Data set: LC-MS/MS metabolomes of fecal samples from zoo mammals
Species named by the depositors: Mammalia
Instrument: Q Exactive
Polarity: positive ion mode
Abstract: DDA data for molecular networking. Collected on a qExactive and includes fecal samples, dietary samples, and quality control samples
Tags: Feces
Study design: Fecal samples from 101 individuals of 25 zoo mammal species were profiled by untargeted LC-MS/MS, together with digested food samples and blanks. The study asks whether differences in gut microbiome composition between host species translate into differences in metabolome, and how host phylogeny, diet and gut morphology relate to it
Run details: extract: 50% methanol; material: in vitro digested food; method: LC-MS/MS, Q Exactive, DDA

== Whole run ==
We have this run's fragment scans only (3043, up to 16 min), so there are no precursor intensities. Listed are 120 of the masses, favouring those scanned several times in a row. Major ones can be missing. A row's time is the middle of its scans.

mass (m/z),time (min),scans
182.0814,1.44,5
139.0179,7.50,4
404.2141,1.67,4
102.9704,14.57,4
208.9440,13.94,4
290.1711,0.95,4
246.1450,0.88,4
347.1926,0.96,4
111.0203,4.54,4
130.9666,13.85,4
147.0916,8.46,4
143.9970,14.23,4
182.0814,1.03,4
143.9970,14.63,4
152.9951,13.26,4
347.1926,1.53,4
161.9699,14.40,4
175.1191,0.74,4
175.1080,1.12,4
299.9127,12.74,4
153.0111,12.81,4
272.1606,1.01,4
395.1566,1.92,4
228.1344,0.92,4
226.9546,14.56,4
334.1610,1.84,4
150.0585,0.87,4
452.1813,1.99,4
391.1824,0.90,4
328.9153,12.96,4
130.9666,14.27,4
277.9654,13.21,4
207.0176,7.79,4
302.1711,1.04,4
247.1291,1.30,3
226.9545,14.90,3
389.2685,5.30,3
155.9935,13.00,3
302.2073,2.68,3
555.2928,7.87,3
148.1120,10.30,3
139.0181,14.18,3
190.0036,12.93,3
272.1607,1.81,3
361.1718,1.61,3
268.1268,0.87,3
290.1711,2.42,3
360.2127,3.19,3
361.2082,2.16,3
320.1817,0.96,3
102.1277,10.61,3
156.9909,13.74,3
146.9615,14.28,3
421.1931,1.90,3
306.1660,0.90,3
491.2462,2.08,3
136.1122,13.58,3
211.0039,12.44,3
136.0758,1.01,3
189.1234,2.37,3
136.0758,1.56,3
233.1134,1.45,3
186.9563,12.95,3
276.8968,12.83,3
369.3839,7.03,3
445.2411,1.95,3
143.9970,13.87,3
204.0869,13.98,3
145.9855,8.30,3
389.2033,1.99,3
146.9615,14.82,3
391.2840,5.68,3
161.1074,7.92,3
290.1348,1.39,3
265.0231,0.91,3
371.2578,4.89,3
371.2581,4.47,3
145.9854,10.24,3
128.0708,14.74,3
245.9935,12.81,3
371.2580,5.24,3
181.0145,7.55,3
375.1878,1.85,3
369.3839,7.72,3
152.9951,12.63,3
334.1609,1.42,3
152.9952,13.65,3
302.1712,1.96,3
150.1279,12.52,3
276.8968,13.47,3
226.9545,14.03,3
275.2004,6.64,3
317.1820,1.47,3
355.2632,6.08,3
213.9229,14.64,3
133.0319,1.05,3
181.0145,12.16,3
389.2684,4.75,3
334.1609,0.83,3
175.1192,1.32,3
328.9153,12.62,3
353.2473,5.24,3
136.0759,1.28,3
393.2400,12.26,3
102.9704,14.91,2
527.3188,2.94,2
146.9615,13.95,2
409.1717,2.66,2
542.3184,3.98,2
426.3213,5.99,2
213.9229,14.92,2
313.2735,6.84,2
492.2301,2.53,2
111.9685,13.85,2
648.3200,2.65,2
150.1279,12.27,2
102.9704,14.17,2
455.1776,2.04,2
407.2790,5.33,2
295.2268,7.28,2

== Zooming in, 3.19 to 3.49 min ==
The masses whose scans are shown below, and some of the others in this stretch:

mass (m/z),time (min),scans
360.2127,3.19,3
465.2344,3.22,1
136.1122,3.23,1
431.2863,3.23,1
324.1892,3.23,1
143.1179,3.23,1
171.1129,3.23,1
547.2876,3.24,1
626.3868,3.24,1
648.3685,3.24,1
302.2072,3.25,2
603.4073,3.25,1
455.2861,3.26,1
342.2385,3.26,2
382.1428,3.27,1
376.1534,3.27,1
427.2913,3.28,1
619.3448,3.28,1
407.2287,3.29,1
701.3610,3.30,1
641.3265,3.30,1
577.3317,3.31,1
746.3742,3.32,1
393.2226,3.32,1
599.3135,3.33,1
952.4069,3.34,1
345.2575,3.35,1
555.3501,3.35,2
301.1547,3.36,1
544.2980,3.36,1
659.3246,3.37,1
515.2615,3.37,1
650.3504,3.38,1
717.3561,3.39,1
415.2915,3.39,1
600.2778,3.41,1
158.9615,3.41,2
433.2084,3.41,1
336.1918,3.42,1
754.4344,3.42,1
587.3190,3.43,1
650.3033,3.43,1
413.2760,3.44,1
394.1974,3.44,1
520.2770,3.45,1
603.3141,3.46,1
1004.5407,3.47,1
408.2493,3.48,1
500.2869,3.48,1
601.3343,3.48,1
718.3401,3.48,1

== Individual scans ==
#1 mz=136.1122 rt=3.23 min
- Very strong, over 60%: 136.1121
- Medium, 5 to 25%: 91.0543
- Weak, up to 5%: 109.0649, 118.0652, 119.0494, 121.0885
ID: The ion is C9H14N+.
Assigned peaks: 91.0543 = C7H7+ | 121.0885 = C8H11N+• | 136.1121 = C9H14N+ precursor

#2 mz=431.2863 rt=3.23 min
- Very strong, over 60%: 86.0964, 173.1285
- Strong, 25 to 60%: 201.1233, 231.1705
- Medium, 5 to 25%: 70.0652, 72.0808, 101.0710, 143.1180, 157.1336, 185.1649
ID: Likely formula C20H38N4O6 ([M+H]+, ion C20H39N4O6+).
Assigned peaks: 70.0652 = C4H8N+ | 72.0808 = C4H10N+ | 86.0964 = C5H12N+ | 101.0710 = C4H9N2O+ | 143.1180 = C7H15N2O+ | 157.1336 = C8H17N2O+ | 173.1285 = C8H17N2O2+ | 185.1649 = C10H21N2O+ | 201.1233 = C9H17N2O3+ | 231.1705 = C11H23N2O3+

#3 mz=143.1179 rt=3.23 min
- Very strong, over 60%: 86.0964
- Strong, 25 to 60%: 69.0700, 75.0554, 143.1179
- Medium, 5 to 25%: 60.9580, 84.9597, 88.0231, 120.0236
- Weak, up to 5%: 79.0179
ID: The ion is C7H15N2O+. Possibly formed in the source.
Assigned peaks: 69.0700 = C5H9+ | 75.0554 = C2H7N2O+ | 86.0964 = C5H12N+ | 143.1179 = C7H15N2O+ precursor

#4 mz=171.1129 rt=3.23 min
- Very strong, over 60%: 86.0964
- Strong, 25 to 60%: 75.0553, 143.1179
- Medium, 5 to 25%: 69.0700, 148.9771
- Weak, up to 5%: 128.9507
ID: The ion is C8H15N2O2+.
Assigned peaks: 69.0700 = C5H9+ | 75.0553 = C2H7N2O+ | 86.0964 = C5H12N+ | 143.1179 = C7H15N2O+

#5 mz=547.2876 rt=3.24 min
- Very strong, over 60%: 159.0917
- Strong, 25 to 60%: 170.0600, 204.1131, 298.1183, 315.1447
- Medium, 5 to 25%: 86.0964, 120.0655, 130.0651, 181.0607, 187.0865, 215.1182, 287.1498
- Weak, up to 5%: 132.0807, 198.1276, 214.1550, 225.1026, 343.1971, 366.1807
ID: Likely formula C26H38N6O7 ([M+H]+, ion C26H39N6O7+).
Assigned peaks: 86.0964 = C5H12N+ | 120.0655 = C4H10NO3+ | 130.0651 = C9H8N+ | 132.0807 = C9H10N+ | 159.0917 = C10H11N2+ | 170.0600 = C11H8NO+ | 181.0607 = C8H9N2O3+ | 187.0865 = C11H11N2O+ | 204.1131 = C11H14N3O+ | 214.1550 = C10H20N3O2+ | 215.1182 = C13H15N2O+ | 225.1026 = C14H13N2O+ | 298.1183 = C16H16N3O3+

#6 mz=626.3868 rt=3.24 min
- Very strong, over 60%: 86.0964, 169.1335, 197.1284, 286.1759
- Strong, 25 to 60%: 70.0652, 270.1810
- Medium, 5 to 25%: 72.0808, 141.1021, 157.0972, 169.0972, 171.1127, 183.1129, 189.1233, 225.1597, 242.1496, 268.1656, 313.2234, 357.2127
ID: Likely formula C29H51N7O8 ([M+H]+, ion C29H52N7O8+). Likely class: Polypeptides.
Assigned peaks: 70.0652 = C4H8N+ | 72.0808 = C4H10N+ | 86.0964 = C5H12N+ | 141.1021 = C7H13N2O+ | 157.0972 = C7H13N2O2+ | 169.0972 = C8H13N2O2+ | 169.1335 = C9H17N2O+ | 171.1127 = C8H15N2O2+ | 183.1129 = C9H15N2O2+ | 189.1233 = C8H17N2O3+ | 197.1284 = C10H17N2O2+ | 225.1597 = C12H21N2O2+ | 242.1496 = C11H20N3O3+ | 268.1656 = C13H22N3O3+ | 270.1810 = C13H24N3O3+ | 286.1759 = C13H24N3O4+ | 313.2234 = C15H29N4O3+ | 357.2127 = C16H29N4O5+

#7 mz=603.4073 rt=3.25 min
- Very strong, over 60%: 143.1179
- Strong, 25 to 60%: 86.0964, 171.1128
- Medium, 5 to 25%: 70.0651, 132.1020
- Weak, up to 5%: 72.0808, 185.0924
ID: The ion is C28H55N6O8+.
Assigned peaks: 70.0651 = C4H8N+ | 86.0964 = C5H12N+ | 132.1020 = C6H14NO2+ | 143.1179 = C7H15N2O+ | 171.1128 = C8H15N2O2+

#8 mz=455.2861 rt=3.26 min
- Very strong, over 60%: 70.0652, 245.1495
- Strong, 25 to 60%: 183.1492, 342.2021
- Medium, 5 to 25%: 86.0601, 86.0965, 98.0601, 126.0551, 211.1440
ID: Likely formula C22H38N4O6 ([M+H]+, ion C22H39N4O6+).
Assigned peaks: 70.0652 = C4H8N+ | 86.0601 = C4H8NO+ | 86.0965 = C5H12N+ | 98.0601 = C5H8NO+ | 126.0551 = C6H8NO2+ | 183.1492 = C10H19N2O+ | 211.1440 = C11H19N2O2+ | 245.1495 = C11H21N2O4+ | 342.2021 = C16H28N3O5+

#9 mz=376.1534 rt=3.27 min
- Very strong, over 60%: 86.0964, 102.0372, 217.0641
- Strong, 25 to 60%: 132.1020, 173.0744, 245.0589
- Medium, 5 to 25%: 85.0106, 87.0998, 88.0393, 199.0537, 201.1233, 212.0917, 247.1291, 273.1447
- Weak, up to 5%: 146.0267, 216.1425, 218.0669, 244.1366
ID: Likely formula C15H25N3O6S ([M+H]+, ion C15H26N3O6S+).
Assigned peaks: 85.0106 = C4H5S+ | 86.0964 = C5H12N+ | 88.0393 = C3H6NO2+ | 102.0372 = C4H8NS+ | 132.1020 = C6H14NO2+ | 146.0267 = C5H8NO2S+ | 173.0744 = C7H13N2OS+ | 199.0537 = C8H11N2O2S+ | 201.1233 = C9H17N2O3+ | 212.0917 = C10H14NO4+ | 216.1425 = C11H22NOS+ | 217.0641 = C8H13N2O3S+ | 244.1366 = C12H22NO2S+ | 245.0589 = C9H13N2O4S+ | 247.1291 = C10H19N2O5+ | 273.1447 = C12H21N2O5+

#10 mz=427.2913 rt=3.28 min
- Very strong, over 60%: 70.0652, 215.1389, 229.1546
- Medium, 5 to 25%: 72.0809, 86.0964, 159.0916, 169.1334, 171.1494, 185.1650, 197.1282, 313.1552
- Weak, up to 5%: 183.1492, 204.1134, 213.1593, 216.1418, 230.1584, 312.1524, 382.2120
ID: Likely formula C21H38N4O5 ([M+H]+, ion C21H39N4O5+). Likely class: Polypeptides.
Assigned peaks: 70.0652 = C4H8N+ | 72.0809 = C4H10N+ | 86.0964 = C5H12N+ | 159.0916 = C10H11N2+ | 169.1334 = C9H17N2O+ | 171.1494 = C9H19N2O+ | 183.1492 = C10H19N2O+ | 185.1650 = C10H21N2O+ | 197.1282 = C10H17N2O2+ | 204.1134 = C11H14N3O+ | 213.1593 = C11H21N2O2+ | 215.1389 = C10H19N2O3+ | 229.1546 = C11H21N2O3+
Structure candidates for C21H38N4O5 [M+H]+, most likely first: CC(C)CC(NC(=O)C(N)C(C)C)C(=O)N1CCCC1C(=O)NC(C(=O)O)C(C)C 15% | CCC(C)C(NC(=O)C(N)C(C)C)C(=O)N1CCCC1C(=O)NC(C(=O)O)C(C)C (in silico) 7% | none of these 78%

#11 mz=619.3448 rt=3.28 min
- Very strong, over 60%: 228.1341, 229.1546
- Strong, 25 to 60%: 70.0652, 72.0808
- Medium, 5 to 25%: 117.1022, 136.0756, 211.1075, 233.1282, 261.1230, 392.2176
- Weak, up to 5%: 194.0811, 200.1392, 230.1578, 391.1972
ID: [M+H]+ of C30H46N6O8; a weak lead is CCC(C)C(NC(=O)C(Cc1ccc(O)cc1)NC(=O)C(CCC(N)=O)NC(=O)C1CCCN1C(=O)C(N)C(C)C)C(=O)O or something close to it.
Assigned peaks: 70.0652 = C4H8N+ | 72.0808 = C4H10N+ | 117.1022 = C5H13N2O+ | 136.0756 = C8H10NO+ | 200.1392 = C9H18N3O2+ | 211.1075 = C10H15N2O3+ | 228.1341 = C10H18N3O3+ | 229.1546 = C11H21N2O3+ | 233.1282 = C13H17N2O2+ | 261.1230 = C14H17N2O3+ | 392.2176 = C20H30N3O5+

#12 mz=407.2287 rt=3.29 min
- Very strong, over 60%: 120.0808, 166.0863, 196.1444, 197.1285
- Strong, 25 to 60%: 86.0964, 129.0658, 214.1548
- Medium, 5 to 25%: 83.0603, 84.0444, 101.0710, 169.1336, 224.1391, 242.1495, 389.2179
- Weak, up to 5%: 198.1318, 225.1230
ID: Likely formula C20H30N4O5 ([M+H]+, ion C20H31N4O5+).
Assigned peaks: 83.0603 = C4H7N2+ | 84.0444 = C4H6NO+ | 86.0964 = C5H12N+ | 101.0710 = C4H9N2O+ | 120.0808 = C8H10N+ | 129.0658 = C5H9N2O2+ | 166.0863 = C9H12NO2+ | 169.1336 = C9H17N2O+ | 196.1444 = C10H18N3O+ | 197.1285 = C10H17N2O2+ | 214.1548 = C10H20N3O2+ | 224.1391 = C11H18N3O2+ | 242.1495 = C11H20N3O3+ | 389.2179 = C20H29N4O4+
Structure candidates for C20H30N4O5 [M+H]+, most likely first: Gln-Leu-Phe, CC(C)CC(NC(=O)C(N)CCC(N)=O)C(=O)NC(Cc1ccccc1)C(=O)O 43% | Gln-Ile-Phe, CCC(C)C(NC(=O)C(N)CCC(N)=O)C(=O)NC(Cc1ccccc1)C(=O)O 12% | none of these 45%

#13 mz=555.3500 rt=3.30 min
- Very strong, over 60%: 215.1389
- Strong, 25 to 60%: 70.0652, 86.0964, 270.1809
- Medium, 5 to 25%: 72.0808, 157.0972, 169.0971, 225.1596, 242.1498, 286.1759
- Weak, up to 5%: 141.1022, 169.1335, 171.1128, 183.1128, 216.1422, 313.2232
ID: Likely formula C26H46N6O7 ([M+H]+, ion C26H47N6O7+). Likely class: Polypeptides.
Assigned peaks: 70.0652 = C4H8N+ | 72.0808 = C4H10N+ | 86.0964 = C5H12N+ | 157.0972 = C7H13N2O2+ | 169.0971 = C8H13N2O2+ | 171.1128 = C8H15N2O2+ | 183.1128 = C9H15N2O2+ | 215.1389 = C10H19N2O3+ | 225.1596 = C12H21N2O2+ | 242.1498 = C11H20N3O3+ | 270.1809 = C13H24N3O3+ | 286.1759 = C13H24N3O4+ | 313.2232 = C15H29N4O3+

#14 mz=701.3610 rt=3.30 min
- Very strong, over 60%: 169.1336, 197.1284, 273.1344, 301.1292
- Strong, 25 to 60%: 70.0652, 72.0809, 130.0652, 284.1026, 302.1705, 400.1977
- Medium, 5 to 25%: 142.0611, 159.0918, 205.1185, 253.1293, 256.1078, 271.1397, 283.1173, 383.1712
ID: Likely formula C33H48N8O9 ([M+H]+, ion C33H49N8O9+). Likely class: Polypeptides.
Assigned peaks: 70.0652 = C4H8N+ | 72.0809 = C4H10N+ | 130.0652 = C9H8N+ | 142.0611 = C5H8N3O2+ | 159.0918 = C10H11N2+ | 169.1336 = C9H17N2O+ | 197.1284 = C10H17N2O2+ | 205.1185 = C8H17N2O4+ | 253.1293 = C11H17N4O3+ | 256.1078 = C14H14N3O2+ | 273.1344 = C14H17N4O2+ | 283.1173 = C14H19O6+ | 284.1026 = C15H14N3O3+ | 301.1292 = C15H17N4O3+ | 302.1705 = C13H24N3O5+
Structure candidates for C33H48N8O9 [M+H]+, most likely first: CC(C)C(NC(=O)C1CCCN1C(=O)C(NC(=O)C(Cc1c[nH]c2ccccc12)NC(=O)C(N)CC(N)=O)C(C)C)C(=O)NC(CO)C(=O)O (in silico) 13% | none of these 87%

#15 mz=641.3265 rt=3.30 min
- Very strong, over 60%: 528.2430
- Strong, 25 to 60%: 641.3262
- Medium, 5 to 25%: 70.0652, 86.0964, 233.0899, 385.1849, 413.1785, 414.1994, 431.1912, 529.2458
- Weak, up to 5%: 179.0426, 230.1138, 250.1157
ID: Elutes with scan 11, and together they fit one molecule, C30H46N6O8, as [M+H]+ there and [M+Na]+ here. That would make the ion C30H46N6NaO8+.
Assigned peaks: 70.0652 = C4H8N+ | 86.0964 = C5H12N+ | 233.0899 = C10H14N2NaO3+ | 250.1157 = C10H17N3NaO3+ | 528.2430 = C24H35N5NaO7+ | 641.3262 = C30H46N6NaO8+ precursor

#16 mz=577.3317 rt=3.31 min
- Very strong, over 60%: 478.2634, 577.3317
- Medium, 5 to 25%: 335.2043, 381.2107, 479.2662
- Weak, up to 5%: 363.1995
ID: Appears at about the same time as scan 13, and together they fit one molecule, C26H46N6O7, as [M+H]+ there and [M+Na]+ here. The ion is then C26H46N6NaO7+.
Assigned peaks: 381.2107 = C16H30N4NaO5+ | 478.2634 = C21H37N5NaO6+ | 577.3317 = C26H46N6NaO7+ precursor

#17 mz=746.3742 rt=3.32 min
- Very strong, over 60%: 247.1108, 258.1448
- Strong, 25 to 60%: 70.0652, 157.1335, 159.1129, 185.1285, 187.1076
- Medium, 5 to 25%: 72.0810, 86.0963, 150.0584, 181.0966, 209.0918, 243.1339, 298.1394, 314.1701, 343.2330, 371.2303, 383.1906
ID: The ion is C32H56N7O11S+.
Assigned peaks: 70.0652 = C4H8N+ | 72.0810 = C4H10N+ | 86.0963 = C5H12N+ | 150.0584 = C5H12NO2S+ | 157.1335 = C8H17N2O+ | 159.1129 = C7H15N2O2+ | 181.0966 = C9H13N2O2+ | 185.1285 = C9H17N2O2+ | 187.1076 = C8H15N2O3+ | 209.0918 = C10H13N2O3+ | 243.1339 = C11H19N2O4+ | 258.1448 = C11H20N3O4+ | 298.1394 = C13H20N3O5+

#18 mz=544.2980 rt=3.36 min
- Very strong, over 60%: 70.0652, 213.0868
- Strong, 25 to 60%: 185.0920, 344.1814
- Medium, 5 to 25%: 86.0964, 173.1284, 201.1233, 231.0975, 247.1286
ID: Likely formula C24H41N5O9 ([M+H]+, ion C24H42N5O9+).
Assigned peaks: 70.0652 = C4H8N+ | 86.0964 = C5H12N+ | 173.1284 = C8H17N2O2+ | 185.0920 = C8H13N2O3+ | 201.1233 = C9H17N2O3+ | 213.0868 = C9H13N2O4+ | 231.0975 = C9H15N2O5+ | 247.1286 = C10H19N2O5+ | 344.1814 = C15H26N3O6+

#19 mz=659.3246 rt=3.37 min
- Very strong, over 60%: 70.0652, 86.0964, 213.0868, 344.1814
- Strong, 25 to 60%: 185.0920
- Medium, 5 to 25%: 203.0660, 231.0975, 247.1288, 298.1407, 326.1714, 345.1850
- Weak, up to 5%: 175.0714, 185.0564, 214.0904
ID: The ion is C28H47N6O12+.
Assigned peaks: 70.0652 = C4H8N+ | 86.0964 = C5H12N+ | 175.0714 = C6H11N2O4+ | 185.0920 = C8H13N2O3+ | 203.0660 = C7H11N2O5+ | 213.0868 = C9H13N2O4+ | 231.0975 = C9H15N2O5+ | 247.1288 = C10H19N2O5+ | 326.1714 = C15H24N3O5+ | 344.1814 = C15H26N3O6+

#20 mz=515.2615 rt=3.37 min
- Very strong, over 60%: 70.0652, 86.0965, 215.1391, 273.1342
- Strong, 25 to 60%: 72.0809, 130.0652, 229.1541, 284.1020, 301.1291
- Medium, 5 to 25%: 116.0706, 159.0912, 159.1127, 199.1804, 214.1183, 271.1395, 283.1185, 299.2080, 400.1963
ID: Likely formula C25H34N6O6 ([M+H]+, ion C25H35N6O6+).
Assigned peaks: 70.0652 = C4H8N+ | 72.0809 = C4H10N+ | 86.0965 = C5H12N+ | 116.0706 = C5H10NO2+ | 130.0652 = C9H8N+ | 159.0912 = C10H11N2+ | 159.1127 = C7H15N2O2+ | 199.1804 = C11H23N2O+ | 214.1183 = C9H16N3O3+ | 215.1391 = C10H19N2O3+ | 229.1541 = C11H21N2O3+ | 271.1395 = C11H19N4O4+ | 284.1020 = C13H12N6O2+• | 299.2080 = C14H27N4O3+ | 301.1291 = C15H17N4O3+
Structure candidates for C25H34N6O6 [M+H]+, most likely first: CC(C)C(NC(=O)C(Cc1c[nH]c2ccccc12)NC(=O)C(N)CC(N)=O)C(=O)N1CCCC1C(=O)O (in silico) 23% | none of these 77%

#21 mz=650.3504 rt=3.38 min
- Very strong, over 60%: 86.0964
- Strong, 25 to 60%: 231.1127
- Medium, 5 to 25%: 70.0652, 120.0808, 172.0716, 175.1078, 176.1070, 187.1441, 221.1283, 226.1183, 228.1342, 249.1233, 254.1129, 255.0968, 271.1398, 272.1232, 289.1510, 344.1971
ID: The ion is C30H48N7O9+.
Assigned peaks: 70.0652 = C4H8N+ | 86.0964 = C5H12N+ | 120.0808 = C8H10N+ | 172.0716 = C6H10N3O3+ | 175.1078 = C7H15N2O3+ | 176.1070 = C11H14NO+ | 187.1441 = C9H19N2O2+ | 221.1283 = C12H17N2O2+ | 226.1183 = C10H16N3O3+ | 228.1342 = C10H18N3O3+ | 231.1127 = C13H15N2O2+ | 249.1233 = C13H17N2O3+ | 254.1129 = C11H16N3O4+ | 255.0968 = C11H15N2O5+ | 271.1398 = C11H19N4O4+ | 272.1232 = C11H18N3O5+ | 289.1510 = C11H21N4O5+ | 344.1971 = C19H26N3O3+

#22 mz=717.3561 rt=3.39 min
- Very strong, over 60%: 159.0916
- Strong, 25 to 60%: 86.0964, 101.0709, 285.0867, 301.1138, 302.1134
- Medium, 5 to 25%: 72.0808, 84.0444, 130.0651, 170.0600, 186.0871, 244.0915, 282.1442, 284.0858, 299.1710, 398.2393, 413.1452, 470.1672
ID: Likely formula C33H48N8O10 ([M+H]+, ion C33H49N8O10+).
Assigned peaks: 72.0808 = C4H10N+ | 84.0444 = C4H6NO+ | 86.0964 = C5H12N+ | 101.0709 = C4H9N2O+ | 130.0651 = C9H8N+ | 159.0916 = C10H11N2+ | 170.0600 = C11H8NO+ | 186.0871 = C7H12N3O3+ | 244.0915 = C7H12N6O4+• | 282.1442 = C13H20N3O4+ | 285.0867 = C15H13N2O4+ | 302.1134 = C15H16N3O4+ | 470.1672 = C22H24N5O7+
Structure candidates for C33H48N8O10 [M+H]+, most likely first: CC(C)CC(NC(=O)CNC(=O)C(CCC(N)=O)NC(=O)C(CC(=O)O)NC(=O)C(N)Cc1c[nH]c2ccccc12)C(=O)NC(C(=O)O)C(C)C (in silico) 12% | none of these 88%

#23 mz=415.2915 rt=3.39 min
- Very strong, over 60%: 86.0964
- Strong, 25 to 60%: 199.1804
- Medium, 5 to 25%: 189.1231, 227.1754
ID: Likely formula C20H38N4O5 ([M+H]+, ion C20H39N4O5+). Likely class: Polypeptides.
Assigned peaks: 86.0964 = C5H12N+ | 189.1231 = C8H17N2O3+ | 199.1804 = C11H23N2O+ | 227.1754 = C12H23N2O2+

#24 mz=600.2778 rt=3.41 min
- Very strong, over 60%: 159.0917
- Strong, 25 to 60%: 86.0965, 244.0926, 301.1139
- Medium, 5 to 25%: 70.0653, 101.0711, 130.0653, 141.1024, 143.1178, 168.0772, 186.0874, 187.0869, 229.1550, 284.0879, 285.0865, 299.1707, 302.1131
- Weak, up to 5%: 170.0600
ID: Likely formula C28H37N7O8 ([M+H]+, ion C28H38N7O8+).
Assigned peaks: 70.0653 = C4H8N+ | 86.0965 = C5H12N+ | 101.0711 = C4H9N2O+ | 130.0653 = C9H8N+ | 141.1024 = C7H13N2O+ | 143.1178 = C7H15N2O+ | 159.0917 = C10H11N2+ | 168.0772 = C7H10N3O2+ | 170.0600 = C11H8NO+ | 186.0874 = C7H12N3O3+ | 187.0869 = C11H11N2O+ | 229.1550 = C11H21N2O3+ | 244.0926 = C9H14N3O5+ | 284.0879 = C11H14N3O6+ | 285.0865 = C15H13N2O4+ | 301.1139 = C11H17N4O6+ | 302.1131 = C15H16N3O4+

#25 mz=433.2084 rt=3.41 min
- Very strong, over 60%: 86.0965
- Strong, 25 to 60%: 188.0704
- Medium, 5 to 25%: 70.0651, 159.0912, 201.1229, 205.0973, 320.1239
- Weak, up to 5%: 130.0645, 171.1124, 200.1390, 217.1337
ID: [M+H]+ of C21H28N4O6; a weak lead is CCC(C)C(N)C(=O)NC(CC(=O)O)C(=O)NC(Cc1c[nH]c2ccccc12)C(=O)O or something close to it.
Assigned peaks: 70.0651 = C4H8N+ | 86.0965 = C5H12N+ | 159.0912 = C10H11N2+ | 188.0704 = C11H10NO2+ | 201.1229 = C9H17N2O3+ | 205.0973 = C11H13N2O2+ | 320.1239 = C15H18N3O5+

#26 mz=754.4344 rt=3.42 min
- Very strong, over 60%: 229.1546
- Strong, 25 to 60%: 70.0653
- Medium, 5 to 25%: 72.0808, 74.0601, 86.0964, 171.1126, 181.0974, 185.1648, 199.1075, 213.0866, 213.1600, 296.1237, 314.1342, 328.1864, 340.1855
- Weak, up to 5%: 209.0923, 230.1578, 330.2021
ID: The ion is C35H60N7O11+.
Assigned peaks: 70.0653 = C4H8N+ | 72.0808 = C4H10N+ | 74.0601 = C3H8NO+ | 86.0964 = C5H12N+ | 171.1126 = C8H15N2O2+ | 181.0974 = C9H13N2O2+ | 185.1648 = C10H21N2O+ | 199.1075 = C9H15N2O3+ | 209.0923 = C10H13N2O3+ | 213.0866 = C9H13N2O4+ | 213.1600 = C11H21N2O2+ | 229.1546 = C11H21N2O3+ | 296.1237 = C13H18N3O5+ | 314.1342 = C13H20N3O6+ | 328.1864 = C15H26N3O5+ | 330.2021 = C15H28N3O5+

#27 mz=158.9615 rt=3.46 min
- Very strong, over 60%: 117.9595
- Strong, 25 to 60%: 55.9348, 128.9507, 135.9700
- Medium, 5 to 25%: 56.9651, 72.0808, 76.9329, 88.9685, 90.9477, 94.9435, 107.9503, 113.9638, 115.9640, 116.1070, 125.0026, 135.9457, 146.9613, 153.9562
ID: Reads as salt cluster ion.

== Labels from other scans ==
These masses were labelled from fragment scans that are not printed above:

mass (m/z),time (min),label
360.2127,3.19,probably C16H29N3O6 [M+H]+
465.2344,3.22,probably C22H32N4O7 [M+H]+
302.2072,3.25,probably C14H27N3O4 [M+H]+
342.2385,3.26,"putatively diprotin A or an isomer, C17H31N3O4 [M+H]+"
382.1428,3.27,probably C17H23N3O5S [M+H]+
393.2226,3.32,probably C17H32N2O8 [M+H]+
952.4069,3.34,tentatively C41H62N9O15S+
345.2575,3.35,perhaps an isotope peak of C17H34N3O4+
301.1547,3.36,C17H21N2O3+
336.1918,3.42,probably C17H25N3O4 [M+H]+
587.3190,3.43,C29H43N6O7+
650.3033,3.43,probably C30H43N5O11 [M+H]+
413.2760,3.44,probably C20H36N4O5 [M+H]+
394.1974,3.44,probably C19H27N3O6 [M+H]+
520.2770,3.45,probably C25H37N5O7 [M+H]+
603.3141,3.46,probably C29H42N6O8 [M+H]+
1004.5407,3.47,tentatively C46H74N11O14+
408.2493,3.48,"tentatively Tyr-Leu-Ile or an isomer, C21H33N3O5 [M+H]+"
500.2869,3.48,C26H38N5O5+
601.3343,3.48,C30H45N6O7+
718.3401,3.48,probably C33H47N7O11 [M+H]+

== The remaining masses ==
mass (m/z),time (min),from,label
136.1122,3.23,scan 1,C9H14N+
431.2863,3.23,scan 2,probably C20H38N4O6 [M+H]+
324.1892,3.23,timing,probably [M+Na]+ of the molecule that gives 302.2072 (C14H27N3O4)
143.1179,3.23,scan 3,C7H15N2O+
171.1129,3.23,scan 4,C8H15N2O2+
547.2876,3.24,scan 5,probably C26H38N6O7 [M+H]+
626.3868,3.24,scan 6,probably C29H51N7O8 [M+H]+
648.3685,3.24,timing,probably [M+Na]+ of the molecule that gives 626.3868 (C29H51N7O8)
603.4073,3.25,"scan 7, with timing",probably [2M+H]+ of the molecule that gives 302.2072 (C14H27N3O4)
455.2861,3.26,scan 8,probably C22H38N4O6 [M+H]+
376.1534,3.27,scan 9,probably C15H25N3O6S [M+H]+
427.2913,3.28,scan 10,probably C21H38N4O5 [M+H]+
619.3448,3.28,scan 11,"tentatively CCC(C)C(NC(=O)C(Cc1ccc(O)cc1)NC(=O)C(CCC(N)=O)NC(=O)C1CCCN1C(=O)C(N)C(C)C)C(=O)O or an isomer, C30H46N6O8 [M+H]+"
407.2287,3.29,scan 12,probably C20H30N4O5 [M+H]+
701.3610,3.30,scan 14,probably C33H48N8O9 [M+H]+
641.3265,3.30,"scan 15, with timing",probably [M+Na]+ of the molecule that gives 619.3448 (C30H46N6O8)
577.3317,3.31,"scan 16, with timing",probably [M+Na]+ of the molecule that gives 555.3501 (C26H46N6O7)
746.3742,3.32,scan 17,C32H56N7O11S+
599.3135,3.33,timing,probably [M+2Na-H]+ of the molecule that gives 555.3501 (C26H46N6O7)
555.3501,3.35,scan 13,probably C26H46N6O7 [M+H]+
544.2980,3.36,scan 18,probably C24H41N5O9 [M+H]+
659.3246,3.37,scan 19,C28H47N6O12+
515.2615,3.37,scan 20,probably C25H34N6O6 [M+H]+
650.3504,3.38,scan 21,C30H48N7O9+
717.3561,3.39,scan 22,probably C33H48N8O10 [M+H]+
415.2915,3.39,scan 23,probably C20H38N4O5 [M+H]+
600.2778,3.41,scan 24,probably C28H37N7O8 [M+H]+
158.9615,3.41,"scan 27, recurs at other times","probably a salt cluster ion (perhaps background, or a peak's tail)"
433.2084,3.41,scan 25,"tentatively CCC(C)C(N)C(=O)NC(CC(=O)O)C(=O)NC(Cc1c[nH]c2ccccc12)C(=O)O or an isomer, C21H28N4O6 [M+H]+"
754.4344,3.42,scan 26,C35H60N7O11+

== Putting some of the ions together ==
- At 3.24 min, 2 masses probably come from one molecule, C29H51N7O8: 626.3868 [M+H]+ and 648.3685 [M+Na]+.
- At 3.25 min, 3 masses probably come from one molecule, C14H27N3O4: 302.2072 [M+H]+, 324.1892 [M+Na]+ and 603.4073 [2M+H]+.
- At 3.28 min, 2 masses probably come from one molecule, tentatively CCC(C)C(NC(=O)C(Cc1ccc(O)cc1)NC(=O)C(CCC(N)=O)NC(=O)C1CCCN1C(=O)C(N)C(C)C)C(=O)O or an isomer (C30H46N6O8): 619.3448 [M+H]+ and 641.3265 [M+Na]+.
- At 3.35 min, 3 masses probably come from one molecule, C26H46N6O7: 555.3501 [M+H]+, 577.3317 [M+Na]+ and 599.3135 [M+2Na-H]+.